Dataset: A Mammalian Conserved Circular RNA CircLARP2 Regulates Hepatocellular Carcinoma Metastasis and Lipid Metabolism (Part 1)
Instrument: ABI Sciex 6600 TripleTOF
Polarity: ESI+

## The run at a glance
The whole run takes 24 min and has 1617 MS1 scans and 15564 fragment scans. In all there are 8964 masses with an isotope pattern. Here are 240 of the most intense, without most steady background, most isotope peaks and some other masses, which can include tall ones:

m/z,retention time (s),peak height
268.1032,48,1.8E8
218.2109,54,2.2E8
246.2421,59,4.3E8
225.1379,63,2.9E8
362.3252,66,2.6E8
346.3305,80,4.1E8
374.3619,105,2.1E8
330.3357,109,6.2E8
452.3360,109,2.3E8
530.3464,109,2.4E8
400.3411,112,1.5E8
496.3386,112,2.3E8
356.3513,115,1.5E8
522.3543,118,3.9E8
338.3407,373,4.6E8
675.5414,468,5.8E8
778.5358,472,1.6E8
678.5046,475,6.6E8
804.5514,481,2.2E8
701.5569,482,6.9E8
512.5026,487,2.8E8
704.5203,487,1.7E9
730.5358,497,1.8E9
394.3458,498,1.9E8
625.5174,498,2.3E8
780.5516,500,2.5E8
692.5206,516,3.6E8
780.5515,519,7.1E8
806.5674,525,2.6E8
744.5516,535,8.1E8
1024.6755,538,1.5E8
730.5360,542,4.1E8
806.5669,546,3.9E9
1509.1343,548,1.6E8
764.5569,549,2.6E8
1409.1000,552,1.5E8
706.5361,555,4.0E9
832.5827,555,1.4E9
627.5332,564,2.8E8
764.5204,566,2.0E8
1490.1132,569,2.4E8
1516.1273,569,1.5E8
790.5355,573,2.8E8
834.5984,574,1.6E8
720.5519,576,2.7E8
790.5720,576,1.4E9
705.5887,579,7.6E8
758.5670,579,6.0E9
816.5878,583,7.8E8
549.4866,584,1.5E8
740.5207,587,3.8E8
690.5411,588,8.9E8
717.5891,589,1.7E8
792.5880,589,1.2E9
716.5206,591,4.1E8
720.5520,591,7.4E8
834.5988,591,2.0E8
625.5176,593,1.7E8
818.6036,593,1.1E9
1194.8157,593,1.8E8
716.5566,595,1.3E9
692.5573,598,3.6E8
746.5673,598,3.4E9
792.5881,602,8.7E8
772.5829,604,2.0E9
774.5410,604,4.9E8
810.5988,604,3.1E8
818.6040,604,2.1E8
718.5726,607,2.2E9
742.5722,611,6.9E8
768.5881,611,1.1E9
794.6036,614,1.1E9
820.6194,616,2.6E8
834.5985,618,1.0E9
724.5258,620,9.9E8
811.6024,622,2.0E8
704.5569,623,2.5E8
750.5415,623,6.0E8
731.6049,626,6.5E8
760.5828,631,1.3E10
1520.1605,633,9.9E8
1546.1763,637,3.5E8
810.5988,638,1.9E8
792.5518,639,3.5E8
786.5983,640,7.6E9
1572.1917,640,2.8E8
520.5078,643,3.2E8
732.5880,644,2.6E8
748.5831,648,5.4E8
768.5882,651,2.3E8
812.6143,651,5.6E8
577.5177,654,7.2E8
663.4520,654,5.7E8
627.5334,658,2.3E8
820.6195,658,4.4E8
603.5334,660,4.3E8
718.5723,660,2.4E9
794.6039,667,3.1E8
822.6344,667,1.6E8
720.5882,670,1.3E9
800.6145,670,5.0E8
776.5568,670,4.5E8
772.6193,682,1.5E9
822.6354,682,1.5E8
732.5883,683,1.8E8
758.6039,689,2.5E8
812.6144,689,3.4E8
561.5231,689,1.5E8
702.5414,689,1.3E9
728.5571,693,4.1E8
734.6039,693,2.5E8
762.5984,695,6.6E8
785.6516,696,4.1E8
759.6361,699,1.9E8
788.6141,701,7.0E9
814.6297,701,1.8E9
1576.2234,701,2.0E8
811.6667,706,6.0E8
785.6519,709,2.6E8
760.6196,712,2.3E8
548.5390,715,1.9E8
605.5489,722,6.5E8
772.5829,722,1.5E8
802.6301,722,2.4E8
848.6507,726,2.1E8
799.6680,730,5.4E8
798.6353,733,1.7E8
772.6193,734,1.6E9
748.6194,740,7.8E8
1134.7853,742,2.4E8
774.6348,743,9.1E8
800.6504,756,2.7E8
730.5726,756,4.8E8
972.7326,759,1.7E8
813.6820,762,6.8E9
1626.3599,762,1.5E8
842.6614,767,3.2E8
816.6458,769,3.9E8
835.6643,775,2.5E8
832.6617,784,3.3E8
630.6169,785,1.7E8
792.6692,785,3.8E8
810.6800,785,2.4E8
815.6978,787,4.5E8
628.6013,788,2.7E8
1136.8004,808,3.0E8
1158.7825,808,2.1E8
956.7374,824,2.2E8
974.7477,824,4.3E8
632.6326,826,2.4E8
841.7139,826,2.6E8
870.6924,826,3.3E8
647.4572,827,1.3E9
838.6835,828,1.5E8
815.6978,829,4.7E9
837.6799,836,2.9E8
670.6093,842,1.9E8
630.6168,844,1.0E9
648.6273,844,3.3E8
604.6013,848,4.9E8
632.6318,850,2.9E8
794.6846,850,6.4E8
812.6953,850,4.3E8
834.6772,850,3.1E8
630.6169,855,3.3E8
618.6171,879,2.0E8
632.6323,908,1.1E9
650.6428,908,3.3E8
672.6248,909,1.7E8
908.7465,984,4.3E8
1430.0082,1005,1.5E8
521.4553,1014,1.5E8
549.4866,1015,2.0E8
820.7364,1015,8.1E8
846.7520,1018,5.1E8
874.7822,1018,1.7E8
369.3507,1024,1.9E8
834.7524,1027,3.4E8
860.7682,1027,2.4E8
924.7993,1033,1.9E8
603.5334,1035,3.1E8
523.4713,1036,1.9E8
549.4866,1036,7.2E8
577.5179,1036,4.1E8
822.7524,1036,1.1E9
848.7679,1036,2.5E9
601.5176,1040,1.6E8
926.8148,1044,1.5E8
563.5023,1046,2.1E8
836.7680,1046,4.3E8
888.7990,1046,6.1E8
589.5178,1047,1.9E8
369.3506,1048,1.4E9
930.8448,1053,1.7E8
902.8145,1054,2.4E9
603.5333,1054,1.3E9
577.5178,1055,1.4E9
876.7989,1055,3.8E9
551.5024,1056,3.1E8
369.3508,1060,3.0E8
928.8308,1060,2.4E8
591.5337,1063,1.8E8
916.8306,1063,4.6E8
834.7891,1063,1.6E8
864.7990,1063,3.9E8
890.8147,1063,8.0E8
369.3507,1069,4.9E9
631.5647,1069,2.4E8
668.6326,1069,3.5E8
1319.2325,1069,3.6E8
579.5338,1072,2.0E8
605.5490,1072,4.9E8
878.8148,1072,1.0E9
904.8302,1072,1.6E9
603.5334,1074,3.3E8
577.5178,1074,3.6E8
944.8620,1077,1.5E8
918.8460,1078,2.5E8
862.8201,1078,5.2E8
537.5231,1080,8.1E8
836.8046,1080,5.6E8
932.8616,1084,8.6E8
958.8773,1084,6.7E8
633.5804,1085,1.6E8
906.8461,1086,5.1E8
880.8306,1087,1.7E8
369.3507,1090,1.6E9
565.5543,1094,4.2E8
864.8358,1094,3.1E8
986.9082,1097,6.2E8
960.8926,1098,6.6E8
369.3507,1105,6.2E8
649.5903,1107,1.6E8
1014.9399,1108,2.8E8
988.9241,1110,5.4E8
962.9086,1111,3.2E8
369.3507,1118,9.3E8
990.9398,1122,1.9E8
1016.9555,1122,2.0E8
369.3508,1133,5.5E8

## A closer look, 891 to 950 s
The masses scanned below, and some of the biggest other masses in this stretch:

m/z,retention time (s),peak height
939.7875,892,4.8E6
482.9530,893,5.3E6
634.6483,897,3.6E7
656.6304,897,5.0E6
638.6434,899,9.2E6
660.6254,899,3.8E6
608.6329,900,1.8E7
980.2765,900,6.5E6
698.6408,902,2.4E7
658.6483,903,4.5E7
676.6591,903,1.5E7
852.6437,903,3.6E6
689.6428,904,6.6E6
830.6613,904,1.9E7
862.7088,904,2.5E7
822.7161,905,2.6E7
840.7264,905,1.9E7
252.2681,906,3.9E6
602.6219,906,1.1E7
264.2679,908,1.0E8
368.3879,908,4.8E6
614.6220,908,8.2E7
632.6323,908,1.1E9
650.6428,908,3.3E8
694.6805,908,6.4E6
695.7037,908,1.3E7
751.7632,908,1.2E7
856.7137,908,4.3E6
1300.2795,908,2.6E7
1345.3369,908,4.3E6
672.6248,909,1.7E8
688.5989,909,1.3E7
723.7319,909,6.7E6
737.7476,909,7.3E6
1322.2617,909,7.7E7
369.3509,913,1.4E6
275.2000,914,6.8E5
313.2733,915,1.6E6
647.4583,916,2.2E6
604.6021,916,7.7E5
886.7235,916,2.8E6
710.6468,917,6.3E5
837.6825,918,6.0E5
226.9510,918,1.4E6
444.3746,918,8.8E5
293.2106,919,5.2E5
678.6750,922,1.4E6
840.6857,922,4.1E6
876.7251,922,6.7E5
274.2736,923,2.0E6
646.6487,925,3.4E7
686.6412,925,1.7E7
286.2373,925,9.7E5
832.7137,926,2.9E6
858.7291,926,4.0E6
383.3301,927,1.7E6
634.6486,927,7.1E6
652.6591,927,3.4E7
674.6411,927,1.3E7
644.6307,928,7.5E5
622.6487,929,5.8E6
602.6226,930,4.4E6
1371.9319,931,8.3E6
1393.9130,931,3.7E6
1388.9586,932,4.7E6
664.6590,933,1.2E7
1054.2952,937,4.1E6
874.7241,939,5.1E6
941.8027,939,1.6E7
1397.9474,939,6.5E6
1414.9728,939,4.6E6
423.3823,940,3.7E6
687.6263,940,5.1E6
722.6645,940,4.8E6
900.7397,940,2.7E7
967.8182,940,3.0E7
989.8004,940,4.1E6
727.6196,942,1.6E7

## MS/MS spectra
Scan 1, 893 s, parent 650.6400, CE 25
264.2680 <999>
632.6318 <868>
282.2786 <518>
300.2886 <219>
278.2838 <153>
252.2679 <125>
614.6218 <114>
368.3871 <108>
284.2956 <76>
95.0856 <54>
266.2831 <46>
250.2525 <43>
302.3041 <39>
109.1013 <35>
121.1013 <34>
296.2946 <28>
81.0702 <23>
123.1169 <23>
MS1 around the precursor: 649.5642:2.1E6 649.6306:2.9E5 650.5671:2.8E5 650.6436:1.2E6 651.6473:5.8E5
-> Lipid Cer 42:1;O2 (C42H83NO3, [M+H]+); chains and positions are not fixed. (p = 0.96).
Peak formulas, by exact mass: 95.0856 C7H11+; 250.2525 C17H32N+; 252.2679 C17H34N+; 264.2680 C18H34N+; 278.2838 C19H36N+; 282.2786 C18H36NO+; 284.2956 C18H38NO+

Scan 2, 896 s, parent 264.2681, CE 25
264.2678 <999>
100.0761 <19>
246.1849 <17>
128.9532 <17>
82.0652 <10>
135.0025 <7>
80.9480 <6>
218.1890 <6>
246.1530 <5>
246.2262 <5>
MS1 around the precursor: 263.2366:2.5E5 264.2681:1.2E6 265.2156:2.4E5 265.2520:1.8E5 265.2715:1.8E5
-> Comes out with scan 1, which has this ion among its fragments, so it may be a piece formed before the scan. Without that clue: Ion formula C18H34N+; adduct and structure open. Another ion of the same compound would help confirm this.

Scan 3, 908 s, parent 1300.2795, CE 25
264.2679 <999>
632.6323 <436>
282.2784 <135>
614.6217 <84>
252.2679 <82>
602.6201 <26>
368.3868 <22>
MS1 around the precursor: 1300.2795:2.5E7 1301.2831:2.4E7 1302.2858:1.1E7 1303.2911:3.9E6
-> This mass peaks at the same time as that of scan 1, and together they fit one molecule, C42H83NO3, as [M+H]+ there and [2M+H]+ here. That would make the ion C84H167N2O6+.
Peak formulas, by exact mass: 252.2679 C17H34N+; 264.2679 C18H34N+

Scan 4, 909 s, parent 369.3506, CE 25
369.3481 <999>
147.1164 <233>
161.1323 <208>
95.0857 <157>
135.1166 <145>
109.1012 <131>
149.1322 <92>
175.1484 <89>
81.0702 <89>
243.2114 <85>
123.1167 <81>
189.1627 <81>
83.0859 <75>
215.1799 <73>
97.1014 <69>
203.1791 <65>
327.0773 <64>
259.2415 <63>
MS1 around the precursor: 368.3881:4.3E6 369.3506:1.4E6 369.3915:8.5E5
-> [M+H-2H2O]+ of C27H48O2; a weak lead is 5-beta-cholestan-3-beta,6-beta-diol, CC(C)CCCC(C)C1CCC2C3CC(O)C4CC(O)CCC4(C)C3CCC12C or something close to it. (p = 0.68).
Peak formulas, by exact mass: 81.0702 C6H9+; 83.0859 C6H11+; 95.0857 C7H11+; 97.1014 C7H13+; 109.1012 C8H13+; 123.1167 C9H15+; 135.1166 C10H15+; 147.1164 C11H15+; 149.1322 C11H17+; 161.1323 C12H17+; 175.1484 C13H19+ (C14H26 lost); 203.1791 C15H23+ (C12H22 lost); 215.1799 C16H23+ (C11H22 lost); 243.2114 C18H27+ (C9H18 lost); 259.2415 C19H31+ (C8H14 lost); 369.3481 precursor

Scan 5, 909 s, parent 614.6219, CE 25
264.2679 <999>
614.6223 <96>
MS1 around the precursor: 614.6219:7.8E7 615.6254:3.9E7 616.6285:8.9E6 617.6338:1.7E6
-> This mass peaks at the same time as that of scan 1, and together they fit one molecule, C42H83NO3, as [M+H]+ there and [M+H-2H2O]+ here. Likely the lipid Cer 42:1;O2 (C42H83NO3, [M+H-2H2O]+). (p = 0.88).
Peak formulas, by exact mass: 264.2679 C18H34N+; 614.6223 precursor

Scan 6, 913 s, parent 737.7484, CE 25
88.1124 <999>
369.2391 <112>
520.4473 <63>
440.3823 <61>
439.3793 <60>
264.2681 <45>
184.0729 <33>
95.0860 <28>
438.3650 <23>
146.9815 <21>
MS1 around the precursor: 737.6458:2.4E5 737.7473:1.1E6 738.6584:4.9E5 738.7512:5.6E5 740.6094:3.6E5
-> Tentative formulas, best first: C47H97N2O3+, score 0.62. The first would be C47H96N2O3 as [M+H]+. Assuming C47H97N2O3+: assigned ions: 264.2681 C18H34N+, 88.1124 C5H14N+.

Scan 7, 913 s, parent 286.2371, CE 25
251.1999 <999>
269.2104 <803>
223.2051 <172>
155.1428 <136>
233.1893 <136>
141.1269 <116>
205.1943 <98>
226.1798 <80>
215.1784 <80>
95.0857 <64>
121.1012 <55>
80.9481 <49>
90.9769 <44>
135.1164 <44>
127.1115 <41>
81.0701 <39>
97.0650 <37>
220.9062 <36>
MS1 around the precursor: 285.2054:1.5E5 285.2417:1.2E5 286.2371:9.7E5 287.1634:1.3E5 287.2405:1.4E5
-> Likely formula C16H28O3 ([M+NH4]+, ion C16H32NO3+). (p = 0.84).
Peak formulas, by exact mass: 95.0857 C7H11+ (C9H21NO3 lost); 121.1012 C9H13+; 127.1115 C8H15O+ (C8H17NO2 lost); 135.1164 C10H15+; 141.1269 C9H17O+ (C7H15NO2 lost); 155.1428 C10H19O+ (C6H13NO2 lost); 205.1943 C15H25+; 223.2051 C15H27O+ (CH5NO2 lost); 226.1798 C13H24NO2+ (C3H8O lost); 233.1893 C16H25O+ (2 H2O + NH3 lost); 251.1999 C16H27O2+ (H2O + NH3 lost); 269.2104 C16H29O3+ (NH3 lost)

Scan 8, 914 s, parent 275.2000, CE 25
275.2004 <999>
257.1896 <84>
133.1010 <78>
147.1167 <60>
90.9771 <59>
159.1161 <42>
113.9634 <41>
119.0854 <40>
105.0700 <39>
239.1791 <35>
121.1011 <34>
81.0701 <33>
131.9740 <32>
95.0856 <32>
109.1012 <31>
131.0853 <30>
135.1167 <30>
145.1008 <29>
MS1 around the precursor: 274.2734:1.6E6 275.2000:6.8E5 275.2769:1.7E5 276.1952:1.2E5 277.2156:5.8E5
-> Ion formula C18H27O2+; adduct and structure open. (p = 0.97).
Peak formulas, by exact mass: 81.0701 C6H9+ (C12H18O2 lost); 95.0856 C7H11+ (C11H16O2 lost); 105.0700 C8H9+ (C10H18O2 lost); 109.1012 C8H13+ (C10H14O2 lost); 119.0854 C9H11+ (C9H16O2 lost); 121.1011 C9H13+ (C9H14O2 lost); 131.0853 C10H11+ (C8H16O2 lost); 133.1010 C10H13+ (C8H14O2 lost); 135.1167 C10H15+ (C8H12O2 lost); 145.1008 C11H13+ (C7H14O2 lost); 147.1167 C11H15+ (C7H12O2 lost); 159.1161 C12H15+ (C6H12O2 lost); 239.1791 C18H23+ (2 H2O lost); 257.1896 C18H25O+ (H2O lost); 275.2004 precursor

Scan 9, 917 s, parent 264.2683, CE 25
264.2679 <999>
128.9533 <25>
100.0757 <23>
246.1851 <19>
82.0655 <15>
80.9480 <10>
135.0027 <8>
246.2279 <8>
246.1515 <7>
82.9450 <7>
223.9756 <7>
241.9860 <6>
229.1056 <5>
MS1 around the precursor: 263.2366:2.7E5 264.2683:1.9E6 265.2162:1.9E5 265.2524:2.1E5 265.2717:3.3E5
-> This mass peaks at the same time as that of scan 1, whose fragments include this mass, so it may be a piece broken off in the ion source. Without that clue: Best ion formula, uncertain: C18H34N+. Another ion of the same compound would help confirm this.

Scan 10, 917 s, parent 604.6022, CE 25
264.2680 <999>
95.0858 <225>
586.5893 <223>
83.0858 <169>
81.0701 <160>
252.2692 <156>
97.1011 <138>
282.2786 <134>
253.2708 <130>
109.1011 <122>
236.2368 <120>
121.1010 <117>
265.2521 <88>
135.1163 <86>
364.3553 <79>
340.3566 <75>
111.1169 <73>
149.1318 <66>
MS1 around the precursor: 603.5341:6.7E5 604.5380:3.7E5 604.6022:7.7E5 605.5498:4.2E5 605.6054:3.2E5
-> The fragments point to ceramide: Cer 18:1;O2/22:0, C40H79NO3, [M+H-H2O]+.
Peak formulas, by exact mass: 81.0701 C6H9+; 83.0858 C6H11+; 95.0858 C7H11+; 97.1011 C7H13+; 109.1011 C8H13+; 111.1169 C8H15+; 121.1010 C9H13+; 135.1163 C10H15+; 149.1318 C11H17+; 236.2368 C16H30N+; 252.2692 C17H34N+; 264.2680 C18H34N+; 265.2521 C18H33O+; 282.2786 C18H36NO+; 340.3566 C22H46NO+

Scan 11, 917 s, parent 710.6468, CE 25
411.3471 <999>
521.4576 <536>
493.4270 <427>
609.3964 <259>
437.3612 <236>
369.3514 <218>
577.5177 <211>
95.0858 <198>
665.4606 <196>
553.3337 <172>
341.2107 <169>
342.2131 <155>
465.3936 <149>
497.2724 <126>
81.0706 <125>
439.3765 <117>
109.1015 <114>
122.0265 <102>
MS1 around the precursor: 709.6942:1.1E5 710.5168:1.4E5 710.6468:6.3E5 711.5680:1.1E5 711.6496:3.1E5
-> Small ions: 109.1015 C8H13+, 95.0858 C7H11+.

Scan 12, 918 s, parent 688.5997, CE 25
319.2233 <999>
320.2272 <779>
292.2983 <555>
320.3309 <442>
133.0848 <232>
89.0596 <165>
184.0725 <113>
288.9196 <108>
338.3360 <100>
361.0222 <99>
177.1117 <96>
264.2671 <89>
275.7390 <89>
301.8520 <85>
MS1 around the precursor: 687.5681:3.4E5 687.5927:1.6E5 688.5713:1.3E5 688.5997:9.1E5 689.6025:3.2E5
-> This mass peaks at the same time as that of scan 1, and the two masses fit one molecule, C42H83NO3, as [M+H]+ there and [M+K]+ here. That would make the ion C42H83KNO3+.

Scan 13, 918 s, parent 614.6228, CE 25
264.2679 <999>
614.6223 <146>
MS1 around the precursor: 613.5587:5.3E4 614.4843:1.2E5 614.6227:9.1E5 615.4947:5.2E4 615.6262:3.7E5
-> This mass peaks at the same time as that of scan 1, and together they fit one molecule, C42H83NO3, as [M+H]+ there and [M+H-2H2O]+ here. Likely the lipid Cer 42:1;O2 (C42H83NO3, [M+H-2H2O]+). This scan alone may not settle the call. (p = 0.82).
Peak formulas, by exact mass: 264.2679 C18H34N+; 614.6223 precursor

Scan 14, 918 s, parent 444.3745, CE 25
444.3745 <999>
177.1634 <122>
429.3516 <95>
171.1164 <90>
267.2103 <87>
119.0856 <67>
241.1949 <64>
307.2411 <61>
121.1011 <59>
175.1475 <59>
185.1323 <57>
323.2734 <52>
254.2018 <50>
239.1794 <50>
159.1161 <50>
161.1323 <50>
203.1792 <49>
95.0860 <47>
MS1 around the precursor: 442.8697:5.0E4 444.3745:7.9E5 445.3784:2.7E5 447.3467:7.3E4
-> Small ions: 171.1164 C13H15+, 161.1323 C12H17+, 121.1011 C9H13+, 119.0856 C9H11+, 95.0860 C7H11+.

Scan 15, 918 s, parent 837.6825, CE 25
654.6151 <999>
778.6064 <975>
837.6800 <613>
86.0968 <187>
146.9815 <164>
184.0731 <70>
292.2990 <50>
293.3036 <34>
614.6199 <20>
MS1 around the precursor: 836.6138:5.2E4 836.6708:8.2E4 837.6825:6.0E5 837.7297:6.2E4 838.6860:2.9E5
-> Likely the lipid SM 42:1;O2 (C47H95N2O6P, [M+Na]+). (p = 0.84).
Peak formulas, by exact mass: 86.0968 C5H12N+; 146.9815 C2H5NaO4P+; 654.6151 C42H81NNaO2+ (C5H14NO4P lost); 837.6800 precursor

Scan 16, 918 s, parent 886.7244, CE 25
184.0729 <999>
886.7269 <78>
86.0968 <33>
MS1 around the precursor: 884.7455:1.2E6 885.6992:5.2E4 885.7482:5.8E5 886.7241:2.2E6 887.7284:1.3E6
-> Lipid PC 43:1 (C51H100NO8P, [M+H]+); chains and positions are not fixed. (p = 0.93).
Peak formulas, by exact mass: 184.0729 C5H15NO4P+; 886.7269 precursor

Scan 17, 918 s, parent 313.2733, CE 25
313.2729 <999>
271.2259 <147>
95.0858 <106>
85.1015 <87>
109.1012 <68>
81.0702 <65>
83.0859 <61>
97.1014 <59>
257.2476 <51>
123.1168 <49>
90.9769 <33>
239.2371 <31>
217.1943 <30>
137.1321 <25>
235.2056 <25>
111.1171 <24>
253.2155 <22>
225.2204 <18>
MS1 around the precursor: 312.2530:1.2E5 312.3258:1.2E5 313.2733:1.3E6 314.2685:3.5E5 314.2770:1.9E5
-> Ion formula C19H37O3+; adduct and structure open. May be an in-source fragment. (p = 1.00).
Peak formulas, by exact mass: 81.0702 C6H9+; 83.0859 C6H11+; 85.1015 C6H13+; 95.0858 C7H11+; 97.1014 C7H13+; 109.1012 C8H13+; 111.1171 C8H15+; 123.1168 C9H15+ (C10H22O3 lost); 137.1321 C10H17+ (C9H20O3 lost); 235.2056 C16H27O+; 239.2371 C16H31O+ (C3H6O2 lost); 253.2155 C16H29O2+ (C3H8O lost); 257.2476 C16H33O2+ (C3H4O lost); 313.2729 precursor

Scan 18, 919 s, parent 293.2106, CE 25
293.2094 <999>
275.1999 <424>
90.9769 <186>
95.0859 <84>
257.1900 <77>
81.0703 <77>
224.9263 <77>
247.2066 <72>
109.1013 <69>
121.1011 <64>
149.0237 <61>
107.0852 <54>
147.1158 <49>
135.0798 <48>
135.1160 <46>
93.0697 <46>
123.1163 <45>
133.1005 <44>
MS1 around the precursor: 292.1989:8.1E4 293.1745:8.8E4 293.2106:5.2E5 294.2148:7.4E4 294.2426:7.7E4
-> Losses from the precursor: H2O to 275.1999, 2 H2O to 257.1900, CH2O2 to 247.2066. Small ions: 121.1011 C9H13+, 109.1013 C8H13+, 107.0852 C8H11+, 95.0859 C7H11+, 93.0697 C7H9+, 81.0703 C6H9+.

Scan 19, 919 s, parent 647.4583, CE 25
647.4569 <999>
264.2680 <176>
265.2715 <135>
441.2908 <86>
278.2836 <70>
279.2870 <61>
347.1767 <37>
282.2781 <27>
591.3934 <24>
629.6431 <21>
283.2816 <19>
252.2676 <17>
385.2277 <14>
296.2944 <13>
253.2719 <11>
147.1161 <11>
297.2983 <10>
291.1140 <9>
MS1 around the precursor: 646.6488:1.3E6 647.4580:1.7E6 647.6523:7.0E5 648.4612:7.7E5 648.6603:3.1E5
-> Ion formula C42H64O3P+; adduct and structure open. This scan alone may not settle the call.

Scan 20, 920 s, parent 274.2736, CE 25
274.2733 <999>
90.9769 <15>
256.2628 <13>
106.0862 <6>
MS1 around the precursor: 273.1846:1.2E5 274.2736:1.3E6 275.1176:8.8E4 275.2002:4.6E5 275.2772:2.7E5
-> Ion formula C16H36NO2+; adduct and structure open. (p = 0.94).
Peak formulas, by exact mass: 106.0862 C4H12NO2+ (C12H24 lost); 256.2628 C16H34NO+ (H2O lost); 274.2733 precursor

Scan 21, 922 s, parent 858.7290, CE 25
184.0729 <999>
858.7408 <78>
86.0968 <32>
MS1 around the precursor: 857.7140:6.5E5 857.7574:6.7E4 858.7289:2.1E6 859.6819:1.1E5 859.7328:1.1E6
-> Lipid PC O-42:1 (C50H100NO7P, [M+H]+); chains and positions are not fixed. (p = 1.00).
Peak formulas, by exact mass: 184.0729 C5H15NO4P+; 858.7408 precursor

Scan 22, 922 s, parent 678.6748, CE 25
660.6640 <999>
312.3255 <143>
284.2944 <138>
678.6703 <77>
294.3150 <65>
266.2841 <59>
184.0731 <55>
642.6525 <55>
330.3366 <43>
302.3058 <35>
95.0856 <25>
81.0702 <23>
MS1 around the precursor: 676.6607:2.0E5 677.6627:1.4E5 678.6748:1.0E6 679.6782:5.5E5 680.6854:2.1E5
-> Likely formula C44H87NO3 ([M+H]+, ion C44H88NO3+). (p = 0.99).
Peak formulas, by exact mass: 266.2841 C18H36N+; 284.2944 C18H38NO+; 294.3150 C20H40N+; 312.3255 C20H42NO+; 330.3366 C20H44NO2+; 660.6640 C44H86NO2+ (H2O lost); 678.6703 precursor

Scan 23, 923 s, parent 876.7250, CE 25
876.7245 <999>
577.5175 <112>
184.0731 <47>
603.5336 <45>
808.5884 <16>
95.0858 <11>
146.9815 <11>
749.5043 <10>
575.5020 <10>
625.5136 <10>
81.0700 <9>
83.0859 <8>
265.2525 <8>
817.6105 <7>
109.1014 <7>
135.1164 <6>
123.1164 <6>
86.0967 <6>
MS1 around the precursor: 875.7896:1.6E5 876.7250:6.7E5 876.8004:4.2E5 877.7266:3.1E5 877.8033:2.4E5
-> Small ions: 135.1164 C10H15+, 109.1014 C8H13+, 95.0858 C7H11+, 86.0967 C5H12N+, 83.0859 C6H11+, 81.0700 C6H9+.

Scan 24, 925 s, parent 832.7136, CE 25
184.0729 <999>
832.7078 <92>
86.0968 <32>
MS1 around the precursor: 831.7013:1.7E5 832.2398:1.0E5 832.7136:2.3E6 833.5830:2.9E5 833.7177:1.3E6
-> Lipid PC O-40:0 (C48H98NO7P, [M+H]+); chains and positions are not fixed. (p = 0.99).
Peak formulas, by exact mass: 184.0729 C5H15NO4P+; 832.7078 precursor

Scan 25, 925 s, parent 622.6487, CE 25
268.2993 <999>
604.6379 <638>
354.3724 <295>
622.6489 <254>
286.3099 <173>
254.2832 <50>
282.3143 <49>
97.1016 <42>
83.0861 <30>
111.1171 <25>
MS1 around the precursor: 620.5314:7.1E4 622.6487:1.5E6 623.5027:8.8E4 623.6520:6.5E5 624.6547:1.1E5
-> Likely formula C41H83NO2 ([M+H]+, ion C41H84NO2+). (p = 0.99).
Structure candidates for C41H83NO2 [M+H]+, most likely first: CCCCCCCCCCCCCCCCCCCCCCC(=O)NC(C)C(O)CCCCCCCCCCCCCCC (in silico): 0.19; something else: 0.81
Peak formulas, by exact mass: 97.1016 C7H13+; 268.2993 C18H38N+; 286.3099 C18H40NO+; 354.3724 C23H48NO+; 604.6379 C41H82NO+ (H2O lost); 622.6489 precursor

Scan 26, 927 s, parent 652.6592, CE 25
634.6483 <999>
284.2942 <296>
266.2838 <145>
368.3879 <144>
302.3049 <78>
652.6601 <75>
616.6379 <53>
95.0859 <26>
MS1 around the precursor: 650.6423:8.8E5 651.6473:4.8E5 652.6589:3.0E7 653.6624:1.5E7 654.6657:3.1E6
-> C42H85NO3, seen as [M+H]+: Cer 42:0;O2. Sum composition; the individual chains are not resolved.
Peak formulas, by exact mass: 95.0859 C7H11+; 266.2838 C18H36N+; 284.2942 C18H38NO+; 302.3049 C18H40NO2+; 368.3879 C24H50NO+; 616.6379 C42H82NO+ (2 H2O lost); 634.6483 C42H84NO2+ (H2O lost); 652.6601 precursor

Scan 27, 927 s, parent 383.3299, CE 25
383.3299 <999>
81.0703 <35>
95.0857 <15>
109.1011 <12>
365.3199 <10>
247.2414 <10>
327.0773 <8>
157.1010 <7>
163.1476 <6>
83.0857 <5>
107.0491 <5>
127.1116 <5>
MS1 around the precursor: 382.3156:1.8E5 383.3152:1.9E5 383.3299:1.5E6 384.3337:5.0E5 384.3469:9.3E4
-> Ion formula C27H43O+; adduct and structure open. (p = 1.00).
Peak formulas, by exact mass: 81.0703 C6H9+; 83.0857 C6H11+; 95.0857 C7H11+; 107.0491 C7H7O+; 109.1011 C8H13+; 127.1116 C8H15O+; 157.1010 C12H13+; 163.1476 C12H19+; 247.2414 C18H31+ (C9H12O lost); 365.3199 C27H41+ (H2O lost); 383.3299 precursor

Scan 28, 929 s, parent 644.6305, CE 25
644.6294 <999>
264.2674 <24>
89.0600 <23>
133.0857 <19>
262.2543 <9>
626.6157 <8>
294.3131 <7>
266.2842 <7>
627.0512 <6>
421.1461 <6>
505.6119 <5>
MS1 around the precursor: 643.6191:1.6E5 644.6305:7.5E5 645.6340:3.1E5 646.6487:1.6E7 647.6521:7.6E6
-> Elutes with scan 25, and the two masses fit one molecule, C41H83NO2, as [M+H]+ there and [M+Na]+ here. The ion is then C41H83NNaO2+.
Peak formulas, by exact mass: 264.2674 C16H35NNa+; 266.2842 C18H36N+; 644.6294 precursor

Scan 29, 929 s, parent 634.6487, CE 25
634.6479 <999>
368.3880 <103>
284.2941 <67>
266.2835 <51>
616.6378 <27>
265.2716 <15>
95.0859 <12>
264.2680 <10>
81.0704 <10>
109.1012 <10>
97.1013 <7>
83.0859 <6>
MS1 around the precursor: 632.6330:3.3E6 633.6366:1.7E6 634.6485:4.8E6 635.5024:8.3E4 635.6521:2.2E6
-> Comes out with scan 26, and together they fit one molecule, C42H85NO3, as [M+H]+ there and [M+H-H2O]+ here. Lipid Cer 42:0;O2 (C42H85NO3, [M+H-H2O]+); chains and positions are not fixed. (p = 0.91).
Peak formulas, by exact mass: 81.0704 C6H9+; 83.0859 C6H11+; 95.0859 C7H11+; 97.1013 C7H13+; 109.1012 C8H13+; 264.2680 C18H34N+; 266.2835 C18H36N+; 284.2941 C18H38NO+; 368.3880 C24H50NO+; 616.6378 C42H82NO+ (H2O lost); 634.6479 precursor

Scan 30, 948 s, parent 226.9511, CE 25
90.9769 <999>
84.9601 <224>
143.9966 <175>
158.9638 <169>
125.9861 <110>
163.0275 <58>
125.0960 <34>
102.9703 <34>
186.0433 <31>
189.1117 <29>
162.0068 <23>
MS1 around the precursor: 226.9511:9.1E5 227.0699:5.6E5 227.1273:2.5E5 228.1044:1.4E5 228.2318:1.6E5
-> Reads as salt cluster ion. (p = 0.80) The spectrum may be mixed.

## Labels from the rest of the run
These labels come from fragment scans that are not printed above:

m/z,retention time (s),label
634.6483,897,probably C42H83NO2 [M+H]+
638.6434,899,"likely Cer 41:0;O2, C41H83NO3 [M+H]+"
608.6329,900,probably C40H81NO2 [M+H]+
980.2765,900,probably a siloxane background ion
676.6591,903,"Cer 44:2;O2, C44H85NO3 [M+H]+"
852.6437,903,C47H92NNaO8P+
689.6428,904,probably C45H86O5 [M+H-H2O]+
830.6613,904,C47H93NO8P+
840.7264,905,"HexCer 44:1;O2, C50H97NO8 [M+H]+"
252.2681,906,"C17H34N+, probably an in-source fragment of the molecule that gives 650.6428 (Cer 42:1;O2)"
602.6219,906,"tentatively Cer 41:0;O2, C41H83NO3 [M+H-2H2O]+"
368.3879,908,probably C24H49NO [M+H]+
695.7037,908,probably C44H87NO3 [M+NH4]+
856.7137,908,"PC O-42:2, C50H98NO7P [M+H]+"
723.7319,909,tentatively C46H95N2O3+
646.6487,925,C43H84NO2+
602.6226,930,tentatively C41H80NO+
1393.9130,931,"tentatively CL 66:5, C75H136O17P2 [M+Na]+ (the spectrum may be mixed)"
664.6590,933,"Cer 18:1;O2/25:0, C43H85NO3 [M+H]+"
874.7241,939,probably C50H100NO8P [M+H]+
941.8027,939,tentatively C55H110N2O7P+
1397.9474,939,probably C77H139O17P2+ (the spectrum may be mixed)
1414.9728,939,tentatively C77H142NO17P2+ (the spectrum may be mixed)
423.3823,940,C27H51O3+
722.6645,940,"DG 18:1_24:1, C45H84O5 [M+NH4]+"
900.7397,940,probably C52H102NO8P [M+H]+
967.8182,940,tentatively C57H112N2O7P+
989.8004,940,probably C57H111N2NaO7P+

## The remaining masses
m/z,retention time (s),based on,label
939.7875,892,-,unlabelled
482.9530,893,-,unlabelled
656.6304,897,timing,probably [M+Na]+ of the molecule that gives 634.6483 (C42H83NO2)
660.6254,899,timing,probably [M+Na]+ of the molecule that gives 638.6434 (likely Cer 41:0;O2)
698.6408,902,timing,probably [M+Na]+ of the molecule that gives 676.6591 (Cer 44:2;O2)
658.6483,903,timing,probably [M+H-H2O]+ of the molecule that gives 676.6591 (Cer 44:2;O2)
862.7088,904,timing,probably [M+Na]+ of the molecule that gives 840.7264 (HexCer 44:1;O2)
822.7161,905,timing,probably [M+H-H2O]+ of the molecule that gives 840.7264 (HexCer 44:1;O2)
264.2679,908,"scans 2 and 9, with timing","C18H34N+, probably an in-source fragment of the molecule that gives 650.6428 (Cer 42:1;O2)"
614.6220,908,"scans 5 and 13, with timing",probably [M+H-2H2O]+ of the molecule that gives 650.6428 (Cer 42:1;O2)
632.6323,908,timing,probably [M+H-H2O]+ of the molecule that gives 650.6428 (Cer 42:1;O2)
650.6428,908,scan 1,"Cer 42:1;O2, C42H83NO3 [M+H]+"
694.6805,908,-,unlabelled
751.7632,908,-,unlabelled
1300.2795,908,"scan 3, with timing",probably [2M+H]+ of the molecule that gives 650.6428 (Cer 42:1;O2)
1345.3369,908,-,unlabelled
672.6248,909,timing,probably [M+Na]+ of the molecule that gives 650.6428 (Cer 42:1;O2)
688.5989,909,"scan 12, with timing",probably [M+K]+ of the molecule that gives 650.6428 (Cer 42:1;O2)
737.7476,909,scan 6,unlabelled
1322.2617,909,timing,probably [2M+Na]+ of the molecule that gives 650.6428 (Cer 42:1;O2)
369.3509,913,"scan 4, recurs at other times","tentatively 5-beta-cholestan-3-beta,6-beta-diol or an isomer, C27H48O2 [M+H-2H2O]+ (perhaps background, or a peak's tail)"
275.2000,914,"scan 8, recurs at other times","C18H27O2+ (perhaps background, or a peak's tail)"
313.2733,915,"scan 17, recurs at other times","C19H37O3+ (perhaps background, or a peak's tail)"
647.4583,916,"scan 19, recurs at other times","probably C42H64O3P+ (perhaps background, or a peak's tail)"
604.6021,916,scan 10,"Cer 18:1;O2/22:0, C40H79NO3 [M+H-H2O]+"
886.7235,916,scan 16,"PC 43:1, C51H100NO8P [M+H]+"
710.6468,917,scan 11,unlabelled
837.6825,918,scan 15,"likely SM 42:1;O2, C47H95N2O6P [M+Na]+"
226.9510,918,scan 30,probably a salt cluster ion
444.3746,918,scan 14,unlabelled
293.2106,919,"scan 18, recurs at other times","unlabelled (perhaps background, or a peak's tail)"
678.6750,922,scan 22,probably C44H87NO3 [M+H]+
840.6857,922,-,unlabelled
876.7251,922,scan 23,unlabelled
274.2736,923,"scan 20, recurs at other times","C16H36NO2+ (perhaps background, or a peak's tail)"
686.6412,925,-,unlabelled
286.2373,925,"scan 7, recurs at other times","probably C16H28O3 [M+NH4]+ (perhaps background, or a peak's tail)"
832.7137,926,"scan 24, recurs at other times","PC O-40:0, C48H98NO7P [M+H]+ (perhaps background, or a peak's tail)"
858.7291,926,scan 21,"PC O-42:1, C50H100NO7P [M+H]+"
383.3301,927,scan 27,C27H43O+
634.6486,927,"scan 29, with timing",probably [M+H-H2O]+ of the molecule that gives 652.6591 (putatively Cer 42:0;O2)
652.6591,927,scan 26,"putatively Cer 42:0;O2, C42H85NO3 [M+H]+"
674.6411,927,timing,probably [M+Na]+ of the molecule that gives 652.6591 (putatively Cer 42:0;O2)
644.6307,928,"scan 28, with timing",probably [M+Na]+ of the molecule that gives 622.6487 (C41H83NO2)
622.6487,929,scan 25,probably C41H83NO2 [M+H]+
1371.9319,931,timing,probably [M+H]+ of the molecule that gives 1393.9130 (tentatively CL 66:5)
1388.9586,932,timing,probably [M+NH4]+ of the molecule that gives 1393.9130 (tentatively CL 66:5)
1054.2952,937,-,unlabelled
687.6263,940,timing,probably [M+H-H2O]+ of the molecule that gives 722.6645 (DG 18:1_24:1)
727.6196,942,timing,probably [M+Na]+ of the molecule that gives 722.6645 (DG 18:1_24:1)

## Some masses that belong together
- At 897 s, 2 masses probably come from one molecule, C42H83NO2: 634.6483 [M+H]+ and 656.6304 [M+Na]+.
- At 899 s, 2 masses probably come from one molecule, likely Cer 41:0;O2 (C41H83NO3): 638.6434 [M+H]+ and 660.6254 [M+Na]+.
- At 903 s, 3 masses probably come from one molecule, Cer 44:2;O2 (C44H85NO3): 676.6591 [M+H]+, 698.6408 [M+Na]+ and 658.6483 [M+H-H2O]+.
- At 905 s, 3 masses probably come from one molecule, HexCer 44:1;O2 (C50H97NO8): 840.7264 [M+H]+, 862.7088 [M+Na]+ and 822.7161 [M+H-H2O]+.
- At 908 s, 9 masses probably come from one molecule, Cer 42:1;O2 (C42H83NO3): 650.6428 [M+H]+, 672.6248 [M+Na]+, 688.5989 [M+K]+, 632.6323 [M+H-H2O]+, 614.6220 [M+H-2H2O]+, 1300.2795 [2M+H]+, 1322.2617 [2M+Na]+, 252.2681 fragment and 264.2679 fragment.
- At 927 s, 3 masses probably come from one molecule, putatively Cer 42:0;O2 (C42H85NO3): 652.6591 [M+H]+, 674.6411 [M+Na]+ and 634.6486 [M+H-H2O]+.
- At 929 s, 2 masses probably come from one molecule, C41H83NO2: 622.6487 [M+H]+ and 644.6307 [M+Na]+.
- At 931 s, 3 masses probably come from one molecule, tentatively CL 66:5 (C75H136O17P2): 1393.9130 [M+Na]+, 1371.9319 [M+H]+ and 1388.9586 [M+NH4]+.
- At 940 s, 3 masses probably come from one molecule, DG 18:1_24:1 (C45H84O5): 722.6645 [M+NH4]+, 727.6196 [M+Na]+ and 687.6263 [M+H-H2O]+.